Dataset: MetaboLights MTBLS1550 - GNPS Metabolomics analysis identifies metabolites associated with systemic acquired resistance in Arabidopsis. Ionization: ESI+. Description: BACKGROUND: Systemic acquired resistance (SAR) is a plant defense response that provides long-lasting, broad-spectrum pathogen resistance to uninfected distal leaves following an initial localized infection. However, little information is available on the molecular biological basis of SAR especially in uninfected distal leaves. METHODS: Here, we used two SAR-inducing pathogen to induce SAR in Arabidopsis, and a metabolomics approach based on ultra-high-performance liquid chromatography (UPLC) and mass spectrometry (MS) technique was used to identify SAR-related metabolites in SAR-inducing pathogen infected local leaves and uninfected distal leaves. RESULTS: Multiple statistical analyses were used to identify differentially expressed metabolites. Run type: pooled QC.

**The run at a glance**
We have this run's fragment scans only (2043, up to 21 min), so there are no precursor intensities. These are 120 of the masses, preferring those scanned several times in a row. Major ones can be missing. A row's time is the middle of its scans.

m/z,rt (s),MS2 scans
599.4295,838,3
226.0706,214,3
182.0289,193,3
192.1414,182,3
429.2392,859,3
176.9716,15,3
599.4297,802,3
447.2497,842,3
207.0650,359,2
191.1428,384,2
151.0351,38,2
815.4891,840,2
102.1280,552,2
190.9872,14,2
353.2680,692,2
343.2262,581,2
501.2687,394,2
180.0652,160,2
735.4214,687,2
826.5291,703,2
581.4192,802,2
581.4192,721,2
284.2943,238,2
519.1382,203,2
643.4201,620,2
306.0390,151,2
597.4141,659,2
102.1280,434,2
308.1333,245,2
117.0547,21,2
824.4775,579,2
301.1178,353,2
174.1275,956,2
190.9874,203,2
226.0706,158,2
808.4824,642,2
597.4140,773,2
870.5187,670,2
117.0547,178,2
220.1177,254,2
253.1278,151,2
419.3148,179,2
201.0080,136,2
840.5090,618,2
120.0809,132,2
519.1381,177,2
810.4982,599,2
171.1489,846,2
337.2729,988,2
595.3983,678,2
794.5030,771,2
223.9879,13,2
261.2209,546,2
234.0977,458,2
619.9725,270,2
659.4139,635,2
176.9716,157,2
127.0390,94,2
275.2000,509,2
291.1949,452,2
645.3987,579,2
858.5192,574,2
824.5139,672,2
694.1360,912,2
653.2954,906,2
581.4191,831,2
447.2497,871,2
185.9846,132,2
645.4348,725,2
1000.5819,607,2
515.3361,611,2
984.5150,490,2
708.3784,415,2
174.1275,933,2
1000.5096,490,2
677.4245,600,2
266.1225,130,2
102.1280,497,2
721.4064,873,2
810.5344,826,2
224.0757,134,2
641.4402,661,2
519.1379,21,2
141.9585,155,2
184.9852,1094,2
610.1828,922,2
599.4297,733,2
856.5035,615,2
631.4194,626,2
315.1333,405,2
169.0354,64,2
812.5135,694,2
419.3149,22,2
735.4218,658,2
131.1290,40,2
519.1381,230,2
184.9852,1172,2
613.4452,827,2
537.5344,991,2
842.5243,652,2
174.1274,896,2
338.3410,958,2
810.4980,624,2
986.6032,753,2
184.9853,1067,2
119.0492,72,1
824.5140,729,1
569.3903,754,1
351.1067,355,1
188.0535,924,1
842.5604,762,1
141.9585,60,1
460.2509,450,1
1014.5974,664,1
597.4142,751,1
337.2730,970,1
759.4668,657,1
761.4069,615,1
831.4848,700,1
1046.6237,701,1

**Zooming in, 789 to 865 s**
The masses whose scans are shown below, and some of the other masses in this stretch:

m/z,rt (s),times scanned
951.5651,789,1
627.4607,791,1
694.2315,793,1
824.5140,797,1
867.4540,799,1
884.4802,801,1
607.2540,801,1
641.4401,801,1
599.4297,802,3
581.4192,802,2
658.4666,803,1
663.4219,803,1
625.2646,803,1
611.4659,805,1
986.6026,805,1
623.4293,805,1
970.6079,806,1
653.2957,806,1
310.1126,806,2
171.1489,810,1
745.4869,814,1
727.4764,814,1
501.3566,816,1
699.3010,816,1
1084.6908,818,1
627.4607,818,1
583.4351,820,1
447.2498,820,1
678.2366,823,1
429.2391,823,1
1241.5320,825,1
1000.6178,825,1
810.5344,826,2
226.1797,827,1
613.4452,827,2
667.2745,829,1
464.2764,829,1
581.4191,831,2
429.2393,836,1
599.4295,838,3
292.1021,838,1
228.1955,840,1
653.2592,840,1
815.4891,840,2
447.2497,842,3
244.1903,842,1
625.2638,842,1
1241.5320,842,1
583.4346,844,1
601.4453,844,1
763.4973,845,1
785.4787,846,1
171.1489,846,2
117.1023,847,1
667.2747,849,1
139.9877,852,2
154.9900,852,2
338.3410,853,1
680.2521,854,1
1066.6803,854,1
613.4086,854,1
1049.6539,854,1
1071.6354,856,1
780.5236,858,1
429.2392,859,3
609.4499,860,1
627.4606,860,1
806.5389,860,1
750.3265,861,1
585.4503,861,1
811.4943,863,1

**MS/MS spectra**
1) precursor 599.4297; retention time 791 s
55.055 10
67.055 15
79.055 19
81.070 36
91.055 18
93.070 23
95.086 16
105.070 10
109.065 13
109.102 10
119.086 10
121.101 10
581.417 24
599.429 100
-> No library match. No formula scored well. Small ions: 121.101 C9H13+, 119.086 C9H11+, 109.102 C8H13+, 109.065 C7H9O+, 105.070 C8H9+, 95.086 C7H11+, 93.070 C7H9+, 91.055 C7H7+, 81.070 C6H9+, 79.055 C6H7+, 67.055 C5H7+. Often a marker: 91.055 (benzyl or tropylium); isomers are possible.

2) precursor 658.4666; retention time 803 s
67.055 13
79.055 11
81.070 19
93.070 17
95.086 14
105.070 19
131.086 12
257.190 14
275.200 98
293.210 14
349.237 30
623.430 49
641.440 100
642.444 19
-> Likely formula C39H60O7 ([M+NH4]+, ion C39H64NO7+). Confidence 0.97.
Fragment ions:
67.055: C5H7+
79.055: C6H7+
81.070: C6H9+
93.070: C7H9+
95.086: C7H11+
105.070: C8H9+
131.086: C10H11+
257.190: C18H25O+
275.200: C18H27O2+
349.237: C21H33O4+
623.430: C39H59O6+ loss of H2O + NH3
641.440: C39H61O7+ loss of NH3
Candidates for C39H60O7 [M+NH4]+, with the chance of each:
CCC=CCC1C(=O)C=CC1CCCCCCCC(=O)OCC(CO)OC(=O)CCCCCCCC1C=CC(=O)C1CC=CCC (in silico) 0.08
CCC=CCC1C(=O)C=CC1CCCCCCCC(=O)OCC(O)COC(=O)CCCCCCCC1C=CC(=O)C1CC=CCC (in silico) 0.03
not listed 0.89

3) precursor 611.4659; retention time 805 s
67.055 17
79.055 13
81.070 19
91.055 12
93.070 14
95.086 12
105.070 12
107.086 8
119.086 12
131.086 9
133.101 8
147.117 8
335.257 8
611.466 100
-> Level 3: related to DG 36:6, with -H2 (-2.0157 Da). (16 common, 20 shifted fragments) Likely C39H62O5, observed as [M+H]+. Suggests two fewer hydrogens (one more ring or double bond). The formula is firmer than the structure.
Fragment ions:
67.055: C5H7+
79.055: C6H7+
81.070: C6H9+
91.055: C7H7+
93.070: C7H9+
95.086: C7H11+
105.070: C8H9+
107.086: C8H11+
119.086: C9H11+
131.086: C10H11+
133.101: C10H13+
147.117: C11H15+
611.466: C39H63O5+ precursor

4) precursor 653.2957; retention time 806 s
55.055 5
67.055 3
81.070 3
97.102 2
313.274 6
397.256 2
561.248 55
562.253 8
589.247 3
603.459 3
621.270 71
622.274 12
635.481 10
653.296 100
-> Likely formula C37H40N4O7 ([M+H]+, ion C37H41N4O7+). Confidence 0.95.
Fragment ions:
55.055: C4H7+
67.055: C5H7+
81.070: C6H9+
561.248: C31H35N3O7+•
589.247: C35H33N4O5+
621.270: C36H37N4O6+ loss of CH4O
653.296: C37H41N4O7+ precursor
Candidates for C37H40N4O7 [M+H]+, with the chance of each:
C=Cc1c2[nH]c(c1C)C=C1N=C(C(=C(O)C(=O)OC)C3=NC(=CC4=NC(=C2)C(C)=C4CC)C(C)=C3C(=O)OC)C(CCC(=O)OC)C1C 0.14
C=Cc1c(C)c2cc3nc(c4c5nc(cc6[nH]c(cc1[nH]2)c(C)c6CC)C(C)=C5C(=O)OC4(OC)C(=O)OC)C(CCC(=O)OC)C3C 0.09
C=CC1=C(C)C2=NC1=Cc1[nH]c(c(CC)c1C)C=C1N=C(C(C(=O)OC)=C1C)C(C(=O)OC)=C1N=C(C2=CO)C(C)C1CCC(=O)OC 0.08
not listed 0.69

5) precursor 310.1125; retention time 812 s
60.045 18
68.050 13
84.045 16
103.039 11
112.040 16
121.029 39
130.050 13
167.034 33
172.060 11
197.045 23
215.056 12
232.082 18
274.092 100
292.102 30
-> Likely formula C11H19NO9 ([M+H]+, ion C11H20NO9+). Confidence 0.96.
Fragment ions:
60.045: C2H6NO+
68.050: C4H6N+
84.045: C4H6NO+
103.039: C4H7O3+
112.040: C5H6NO2+
121.029: C7H5O2+
130.050: C5H8NO3+
167.034: C8H7O4+
172.060: C7H10NO4+
197.045: C9H9O5+
215.056: C9H11O6+
232.082: C9H14NO6+ loss of C2H6O3
274.092: C11H16NO7+ loss of 2 H2O

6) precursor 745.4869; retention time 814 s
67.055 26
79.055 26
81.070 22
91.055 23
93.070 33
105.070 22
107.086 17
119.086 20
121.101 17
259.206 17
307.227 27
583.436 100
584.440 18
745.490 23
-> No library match. Formula candidates: C43H69O10+, score 0.64. Top candidate: [M+H]+ of C43H68O10. If C43H69O10+: assigned product ions: 583.436 C37H59O5+, 307.227 C19H31O3+, 259.206 C18H27O+, 121.101 C9H13+, 119.086 C9H11+, 107.086 C8H11+, 105.070 C8H9+, 93.070 C7H9+, 91.055 C7H7+, 81.070 C6H9+, 79.055 C6H7+, 67.055 C5H7+. Losses from the precursor: C6H10O5 to 583.436.

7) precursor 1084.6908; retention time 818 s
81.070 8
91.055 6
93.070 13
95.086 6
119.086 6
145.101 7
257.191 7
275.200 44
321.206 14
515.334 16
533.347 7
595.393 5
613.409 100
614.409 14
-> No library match. No formula scored well. Small ions: 145.101 C11H13+, 119.086 C9H11+, 95.086 C7H11+, 93.070 C7H9+, 91.055 C7H7+, 81.070 C6H9+.

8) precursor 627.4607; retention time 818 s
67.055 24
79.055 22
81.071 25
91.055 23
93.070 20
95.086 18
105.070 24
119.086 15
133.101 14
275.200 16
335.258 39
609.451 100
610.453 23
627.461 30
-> Ion formula probably C39H63O6+. Confidence 0.76.
Fragment ions:
67.055: C5H7+
79.055: C6H7+
81.071: C6H9+
91.055: C7H7+
93.070: C7H9+
95.086: C7H11+
105.070: C8H9+
119.086: C9H11+
133.101: C10H13+
275.200: C18H27O2+
335.258: C21H35O3+
609.451: C39H61O5+ loss of H2O
627.461: C39H63O6+ precursor

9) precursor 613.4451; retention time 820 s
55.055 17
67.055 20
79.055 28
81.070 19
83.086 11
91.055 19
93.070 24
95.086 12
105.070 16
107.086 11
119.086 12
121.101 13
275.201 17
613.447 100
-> The ion is C38H61O6+. Confidence 1.00.
Fragment ions:
55.055: C4H7+
67.055: C5H7+
79.055: C6H7+
81.070: C6H9+
83.086: C6H11+
91.055: C7H7+
93.070: C7H9+
95.086: C7H11+
105.070: C8H9+
107.086: C8H11+
119.086: C9H11+
121.101: C9H13+
275.201: C18H27O2+
613.447: C38H61O6+ precursor

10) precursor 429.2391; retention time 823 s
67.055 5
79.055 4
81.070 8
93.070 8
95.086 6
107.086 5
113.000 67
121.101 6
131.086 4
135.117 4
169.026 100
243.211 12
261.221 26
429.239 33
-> The ion is C22H38O6P+. This ion alone may not settle the call. Confidence 0.95.
Fragment ions:
67.055: C5H7+
79.055: C6H7+
81.070: C6H9+
93.070: C7H9+
95.086: C7H11+
107.086: C8H11+
113.000: CH6O4P+
121.101: C9H13+
131.086: C10H11+
135.117: C10H15+
169.026: C4H10O5P+
243.211: C18H27+
261.221: C18H29O+
429.239: C22H38O6P+ precursor

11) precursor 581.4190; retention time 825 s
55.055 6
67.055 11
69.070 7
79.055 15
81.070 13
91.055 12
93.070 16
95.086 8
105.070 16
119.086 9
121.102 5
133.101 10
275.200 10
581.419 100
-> Formula only (level 4): ion C37H57O5+; adduct uncertain.
Fragment ions:
55.055: C4H7+
67.055: C5H7+
69.070: C5H9+
79.055: C6H7+
81.070: C6H9+
91.055: C7H7+
93.070: C7H9+
95.086: C7H11+
105.070: C8H9+
119.086: C9H11+
121.102: C9H13+
133.101: C10H13+
275.200: C18H27O2+
581.419: C37H57O5+ precursor

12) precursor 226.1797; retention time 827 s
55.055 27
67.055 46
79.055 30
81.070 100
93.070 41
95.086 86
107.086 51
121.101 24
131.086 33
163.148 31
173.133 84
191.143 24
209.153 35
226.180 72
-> The ion is C13H24NO2+. Confidence 1.00.
Fragment ions:
55.055: C4H7+
67.055: C5H7+
79.055: C6H7+
81.070: C6H9+
93.070: C7H9+
95.086: C7H11+
107.086: C8H11+
121.101: C9H13+
131.086: C10H11+
163.148: C12H19+ loss of CH5NO2
173.133: C13H17+ loss of 2 H2O + NH3
191.143: C13H19O+ loss of H2O + NH3
226.180: C13H24NO2+ precursor

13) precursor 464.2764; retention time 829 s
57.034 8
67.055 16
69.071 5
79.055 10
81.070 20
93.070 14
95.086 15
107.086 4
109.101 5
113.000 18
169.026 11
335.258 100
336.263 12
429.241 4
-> Likely formula C22H39O7P ([M+NH4]+, ion C22H43NO7P+). Confidence 0.99.
Fragment ions:
57.034: C3H5O+
67.055: C5H7+
69.071: C5H9+
79.055: C6H7+
81.070: C6H9+
93.070: C7H9+
95.086: C7H11+
107.086: C8H11+
109.101: C8H13+
113.000: CH6O4P+
169.026: C4H10O5P+
335.258: C21H35O3+
Candidates for C22H39O7P [M+NH4]+, with the chance of each:
CCC=CCC=CCC=CCCCCCCCC(=O)OCC(O)COP(=O)(O)OC (in silico) 0.17
not listed 0.83

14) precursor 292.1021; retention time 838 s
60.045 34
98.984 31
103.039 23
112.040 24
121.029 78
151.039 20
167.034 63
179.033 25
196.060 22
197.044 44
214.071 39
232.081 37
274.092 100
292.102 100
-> [M+H-H2O]+, C11H19NO9, CC(=O)NC1C(O)CC(O)(C(=O)O)OC1C(O)C(O)CO, N-acetylneuraminate [level 2].
Fragment ions:
60.045: C2H6NO+
103.039: C4H7O3+
112.040: C5H6NO2+
121.029: C7H5O2+
151.039: C8H7O3+
167.034: C8H7O4+
179.033: C9H7O4+
196.060: C9H10NO4+
197.044: C9H9O5+
214.071: C9H12NO5+ loss of C2H6O3
232.081: C9H14NO6+ loss of C2H4O2
274.092: C11H16NO7+ loss of H2O
292.102: C11H18NO8+ precursor

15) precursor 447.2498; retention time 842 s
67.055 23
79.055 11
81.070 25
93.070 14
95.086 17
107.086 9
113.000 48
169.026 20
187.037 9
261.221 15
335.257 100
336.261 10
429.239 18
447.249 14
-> Likely formula C22H39O7P ([M+H]+, ion C22H40O7P+). Confidence 0.96.
Fragment ions:
67.055: C5H7+
79.055: C6H7+
81.070: C6H9+
93.070: C7H9+
95.086: C7H11+
107.086: C8H11+
113.000: CH6O4P+
169.026: C4H10O5P+
187.037: C4H12O6P+
261.221: C18H29O+
335.257: C21H35O3+
447.249: C22H40O7P+ precursor
Candidates for C22H39O7P [M+H]+, with the chance of each:
CCC=CCC=CCC=CCCCCCCCC(=O)OCC(O)COP(=O)(O)OC (in silico) 0.11
CCC=CCC=CCC=CCCCCCCCC(=O)OC(CO)COP(=O)(O)OC (in silico) 0.04
not listed 0.85

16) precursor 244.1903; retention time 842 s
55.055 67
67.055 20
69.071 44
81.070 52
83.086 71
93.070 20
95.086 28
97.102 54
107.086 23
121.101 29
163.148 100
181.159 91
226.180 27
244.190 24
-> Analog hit: Brassylic acid | O=C(O)CCCCCCCCCCCC(=O)O | [M+H]+ | delta -0.9840 | +HN -O. (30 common, 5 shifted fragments) That gives C13H25NO3 ([M+H]+). Reads as O replaced by NH (such as acid to amide). The link is tentative.
Fragment ions:
55.055: C4H7+
67.055: C5H7+
69.071: C5H9+
81.070: C6H9+
83.086: C6H11+
93.070: C7H9+
95.086: C7H11+
97.102: C7H13+
107.086: C8H11+
121.101: C9H13+
163.148: C12H19+
181.159: C12H21O+ loss of CH5NO2
226.180: C13H24NO2+ loss of H2O
244.190: C13H26NO3+ precursor

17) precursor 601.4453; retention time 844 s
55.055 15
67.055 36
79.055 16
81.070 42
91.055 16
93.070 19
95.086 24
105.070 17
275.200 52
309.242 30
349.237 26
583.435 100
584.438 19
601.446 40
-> Ion formula probably C37H61O6+. Confidence 0.53.
Fragment ions:
55.055: C4H7+
67.055: C5H7+
79.055: C6H7+
81.070: C6H9+
91.055: C7H7+
93.070: C7H9+
95.086: C7H11+
105.070: C8H9+
275.200: C18H27O2+
309.242: C19H33O3+
349.237: C21H33O4+
583.435: C37H59O5+ loss of H2O
601.446: C37H61O6+ precursor

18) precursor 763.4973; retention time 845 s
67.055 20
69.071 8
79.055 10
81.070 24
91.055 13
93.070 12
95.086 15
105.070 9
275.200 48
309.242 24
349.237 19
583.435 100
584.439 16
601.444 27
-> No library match. No formula scored well. Losses from the precursor: C6H12O6 to 583.435. Small ions: 105.070 C8H9+, 95.086 C7H11+, 93.070 C7H9+, 91.055 C7H7+, 81.070 C6H9+, 79.055 C6H7+, 69.071 C5H9+, 67.055 C5H7+.

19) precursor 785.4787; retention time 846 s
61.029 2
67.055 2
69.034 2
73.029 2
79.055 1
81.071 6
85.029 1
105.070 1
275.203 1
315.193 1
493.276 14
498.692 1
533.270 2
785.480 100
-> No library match. No formula scored well. Small ions: 105.070 C8H9+, 85.029 C4H5O2+, 81.071 C6H9+, 79.055 C6H7+, 73.029 C3H5O2+.

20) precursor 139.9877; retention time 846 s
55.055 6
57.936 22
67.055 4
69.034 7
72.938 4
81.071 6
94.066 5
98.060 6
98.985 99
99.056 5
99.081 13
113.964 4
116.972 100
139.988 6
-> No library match. No formula scored well.

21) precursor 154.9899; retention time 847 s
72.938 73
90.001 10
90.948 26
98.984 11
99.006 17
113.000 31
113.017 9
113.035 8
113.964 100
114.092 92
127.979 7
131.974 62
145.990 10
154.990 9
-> Reads as iron adduct ion (FeC4H7N2O+). Confidence 0.96.

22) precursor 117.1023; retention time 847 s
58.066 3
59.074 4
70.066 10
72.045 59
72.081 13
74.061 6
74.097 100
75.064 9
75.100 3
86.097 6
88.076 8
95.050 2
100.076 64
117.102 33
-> The ion is C5H13N2O+. Confidence 1.00.
Fragment ions:
70.066: C4H8N+ loss of CH5NO
72.045: C3H6NO+ loss of C2H7N
72.081: C4H10N+ loss of CH3NO
74.061: C3H8NO+ loss of C2H5N
74.097: C4H12N+ loss of HNCO
88.076: C4H10NO+ loss of CH3N
100.076: C5H10NO+ loss of NH3
117.102: C5H13N2O+ precursor

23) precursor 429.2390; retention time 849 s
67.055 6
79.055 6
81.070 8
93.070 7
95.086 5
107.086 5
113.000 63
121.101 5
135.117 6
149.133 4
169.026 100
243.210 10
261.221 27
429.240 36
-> Ion formula probably C22H38O6P+. This ion alone may not settle the call. Confidence 0.89.
Fragment ions:
67.055: C5H7+
79.055: C6H7+
81.070: C6H9+
93.070: C7H9+
95.086: C7H11+
107.086: C8H11+
113.000: CH6O4P+
121.101: C9H13+
135.117: C10H15+
169.026: C4H10O5P+
243.210: C18H27+
261.221: C18H29O+
429.240: C22H38O6P+ precursor

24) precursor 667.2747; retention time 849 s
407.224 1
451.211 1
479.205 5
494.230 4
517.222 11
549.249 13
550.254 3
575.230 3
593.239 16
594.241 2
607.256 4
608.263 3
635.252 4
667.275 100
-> Ion formula probably C37H39N4O8+. The call may need more than this one scan. Confidence 0.57.
Fragment ions:
479.205: C26H29N3O6+•
494.230: C27H32N3O6+
517.222: C31H33O7+
575.230: C34H31N4O5+ loss of C3H8O3
593.239: C34H33N4O6+ loss of C3H6O2
607.256: C35H35N4O6+ loss of C2H4O2
608.263: C35H36N4O6+•
635.252: C36H35N4O7+ loss of CH4O
667.275: C37H39N4O8+ precursor

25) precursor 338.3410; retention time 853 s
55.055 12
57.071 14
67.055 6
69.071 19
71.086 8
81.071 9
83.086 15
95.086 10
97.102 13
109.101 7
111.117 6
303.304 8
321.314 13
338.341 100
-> Likely formula C22H43NO ([M+H]+, ion C22H44NO+). Confidence 0.92.
Fragment ions:
55.055: C4H7+
57.071: C4H9+
67.055: C5H7+
69.071: C5H9+
71.086: C5H11+
81.071: C6H9+
83.086: C6H11+
95.086: C7H11+
97.102: C7H13+
109.101: C8H13+
111.117: C8H15+
338.341: C22H44NO+ precursor

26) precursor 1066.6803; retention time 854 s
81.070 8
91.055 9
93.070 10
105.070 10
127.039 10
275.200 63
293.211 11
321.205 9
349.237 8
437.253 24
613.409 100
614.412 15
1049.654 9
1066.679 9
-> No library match. No formula scored well. Small ions: 127.039 C6H7O3+, 105.070 C8H9+, 93.070 C7H9+, 91.055 C7H7+, 81.070 C6H9+.

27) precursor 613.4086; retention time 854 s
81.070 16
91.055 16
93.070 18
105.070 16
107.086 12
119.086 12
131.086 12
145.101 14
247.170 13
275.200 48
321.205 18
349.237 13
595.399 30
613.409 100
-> Formula only (level 4): ion C37H57O7+; adduct uncertain.
Fragment ions:
81.070: C6H9+
91.055: C7H7+
93.070: C7H9+
105.070: C8H9+
107.086: C8H11+
119.086: C9H11+
131.086: C10H11+
145.101: C11H13+
247.170: C16H23O2+
275.200: C18H27O2+
349.237: C21H33O4+
595.399: C37H55O6+ loss of H2O
613.409: C37H57O7+ precursor

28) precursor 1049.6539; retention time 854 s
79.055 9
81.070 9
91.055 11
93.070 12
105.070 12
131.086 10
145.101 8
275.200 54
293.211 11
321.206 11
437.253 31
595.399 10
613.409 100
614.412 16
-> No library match. No formula scored well. Small ions: 145.101 C11H13+, 131.086 C10H11+, 105.070 C8H9+, 93.070 C7H9+, 91.055 C7H7+, 81.070 C6H9+, 79.055 C6H7+.

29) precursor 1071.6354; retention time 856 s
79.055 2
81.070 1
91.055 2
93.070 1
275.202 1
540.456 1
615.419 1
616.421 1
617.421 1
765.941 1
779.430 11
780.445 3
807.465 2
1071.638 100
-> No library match. No formula scored well. Small ions: 93.070 C7H9+, 91.055 C7H7+, 81.070 C6H9+, 79.055 C6H7+. Often a marker: 91.055 (benzyl or tropylium); isomers are possible.

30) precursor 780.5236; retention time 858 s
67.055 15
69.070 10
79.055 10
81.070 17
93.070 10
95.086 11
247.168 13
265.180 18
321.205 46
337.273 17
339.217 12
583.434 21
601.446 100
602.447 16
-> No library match. No formula scored well. Small ions: 95.086 C7H11+, 93.070 C7H9+, 81.070 C6H9+, 79.055 C6H7+, 69.070 C5H9+, 67.055 C5H7+.

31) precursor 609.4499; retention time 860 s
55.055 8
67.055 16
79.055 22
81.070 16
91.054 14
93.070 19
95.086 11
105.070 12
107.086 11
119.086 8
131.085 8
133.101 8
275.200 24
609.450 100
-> The ion is C39H61O5+. Confidence 0.93.
Fragment ions:
55.055: C4H7+
67.055: C5H7+
79.055: C6H7+
81.070: C6H9+
91.054: C7H7+
93.070: C7H9+
95.086: C7H11+
105.070: C8H9+
107.086: C8H11+
119.086: C9H11+
131.085: C10H11+
133.101: C10H13+
275.200: C18H27O2+
609.450: C39H61O5+ precursor

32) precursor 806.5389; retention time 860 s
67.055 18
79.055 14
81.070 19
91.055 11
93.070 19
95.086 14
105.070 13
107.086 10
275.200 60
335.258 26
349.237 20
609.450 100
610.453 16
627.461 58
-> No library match. No formula scored well. Small ions: 107.086 C8H11+, 105.070 C8H9+, 95.086 C7H11+, 93.070 C7H9+, 91.055 C7H7+, 81.070 C6H9+, 79.055 C6H7+.

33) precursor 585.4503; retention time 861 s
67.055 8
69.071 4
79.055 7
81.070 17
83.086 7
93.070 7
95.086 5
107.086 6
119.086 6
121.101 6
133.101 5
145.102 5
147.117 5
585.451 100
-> Ion formula probably C37H61O5+.
Fragment ions:
67.055: C5H7+
69.071: C5H9+
79.055: C6H7+
81.070: C6H9+
83.086: C6H11+
93.070: C7H9+
95.086: C7H11+
107.086: C8H11+
119.086: C9H11+
121.101: C9H13+
133.101: C10H13+
145.102: C11H13+
147.117: C11H15+
585.451: C37H61O5+ precursor

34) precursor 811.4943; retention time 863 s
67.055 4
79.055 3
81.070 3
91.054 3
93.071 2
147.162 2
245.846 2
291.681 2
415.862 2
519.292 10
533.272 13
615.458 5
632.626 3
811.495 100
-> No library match. No formula scored well. Small ions: 93.071 C7H9+, 91.054 C7H7+, 81.070 C6H9+, 79.055 C6H7+. Often a marker: 91.054 (benzyl or tropylium); isomers are possible.

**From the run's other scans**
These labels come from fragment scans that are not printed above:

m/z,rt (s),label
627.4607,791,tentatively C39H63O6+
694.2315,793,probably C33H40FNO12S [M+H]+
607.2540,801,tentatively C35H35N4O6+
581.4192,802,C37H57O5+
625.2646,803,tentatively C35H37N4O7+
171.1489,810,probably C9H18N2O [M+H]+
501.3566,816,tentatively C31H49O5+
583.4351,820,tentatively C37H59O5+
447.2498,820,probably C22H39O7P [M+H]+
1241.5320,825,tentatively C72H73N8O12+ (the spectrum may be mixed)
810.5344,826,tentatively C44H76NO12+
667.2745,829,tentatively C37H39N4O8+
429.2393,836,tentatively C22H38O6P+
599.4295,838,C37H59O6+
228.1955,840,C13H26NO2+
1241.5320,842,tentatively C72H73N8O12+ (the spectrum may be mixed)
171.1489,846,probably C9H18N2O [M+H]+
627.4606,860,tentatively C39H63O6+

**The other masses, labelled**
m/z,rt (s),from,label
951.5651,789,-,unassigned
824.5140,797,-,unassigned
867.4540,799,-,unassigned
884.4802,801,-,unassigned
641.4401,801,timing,probably [M+H]+ of the molecule that gives 658.4666 (C39H60O7)
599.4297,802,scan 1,unassigned
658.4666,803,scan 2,probably C39H60O7 [M+NH4]+
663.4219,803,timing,probably [M+Na]+ of the molecule that gives 658.4666 (C39H60O7)
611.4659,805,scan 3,probably C39H62O5 [M+H]+
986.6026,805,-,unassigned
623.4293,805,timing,probably [M+H-H2O]+ of the molecule that gives 658.4666 (C39H60O7)
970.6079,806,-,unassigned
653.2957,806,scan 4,probably C37H40N4O7 [M+H]+
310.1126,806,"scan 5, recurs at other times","probably C11H19NO9 [M+H]+ (perhaps background, or a peak's tail)"
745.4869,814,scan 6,unassigned
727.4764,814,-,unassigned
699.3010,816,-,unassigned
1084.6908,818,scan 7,unassigned
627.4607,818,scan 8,tentatively C39H63O6+
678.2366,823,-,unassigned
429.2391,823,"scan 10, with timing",probably [M+H-H2O]+ of the molecule that gives 447.2498 (C22H39O7P)
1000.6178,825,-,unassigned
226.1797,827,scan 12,C13H24NO2+
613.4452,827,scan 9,C38H61O6+
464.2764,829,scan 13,probably C22H39O7P [M+NH4]+
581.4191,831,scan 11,C37H57O5+
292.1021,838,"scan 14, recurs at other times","putatively N-acetylneuraminate, C11H19NO9 [M+H-H2O]+ (perhaps background, or a peak's tail)"
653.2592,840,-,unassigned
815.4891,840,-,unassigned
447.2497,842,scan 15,probably C22H39O7P [M+H]+
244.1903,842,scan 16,probably C13H25NO3 [M+H]+
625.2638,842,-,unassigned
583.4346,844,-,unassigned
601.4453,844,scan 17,tentatively C37H61O6+
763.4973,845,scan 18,unassigned
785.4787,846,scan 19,unassigned
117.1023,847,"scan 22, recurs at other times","C5H13N2O+ (perhaps background, or a peak's tail)"
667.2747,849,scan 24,tentatively C37H39N4O8+
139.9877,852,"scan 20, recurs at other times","unassigned (perhaps background, or a peak's tail)"
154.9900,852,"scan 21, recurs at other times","probably an iron adduct ion (perhaps background, or a peak's tail)"
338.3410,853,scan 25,probably C22H43NO [M+H]+
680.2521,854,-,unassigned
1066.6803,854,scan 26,unassigned
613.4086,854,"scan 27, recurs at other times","C37H57O7+ (perhaps background, or a peak's tail)"
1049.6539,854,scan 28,unassigned
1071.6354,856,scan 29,unassigned
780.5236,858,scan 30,unassigned
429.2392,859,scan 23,tentatively C22H38O6P+
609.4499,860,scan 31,C39H61O5+
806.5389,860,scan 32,unassigned
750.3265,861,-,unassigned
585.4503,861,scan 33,tentatively C37H61O5+
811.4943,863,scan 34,unassigned

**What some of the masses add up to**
- At 803 s, 4 masses probably come from one molecule, C39H60O7: 658.4666 [M+NH4]+, 641.4401 [M+H]+, 663.4219 [M+Na]+ and 623.4293 [M+H-H2O]+.
- At 820 s, 2 masses probably come from one molecule, C22H39O7P: 447.2498 [M+H]+ and 429.2391 [M+H-H2O]+.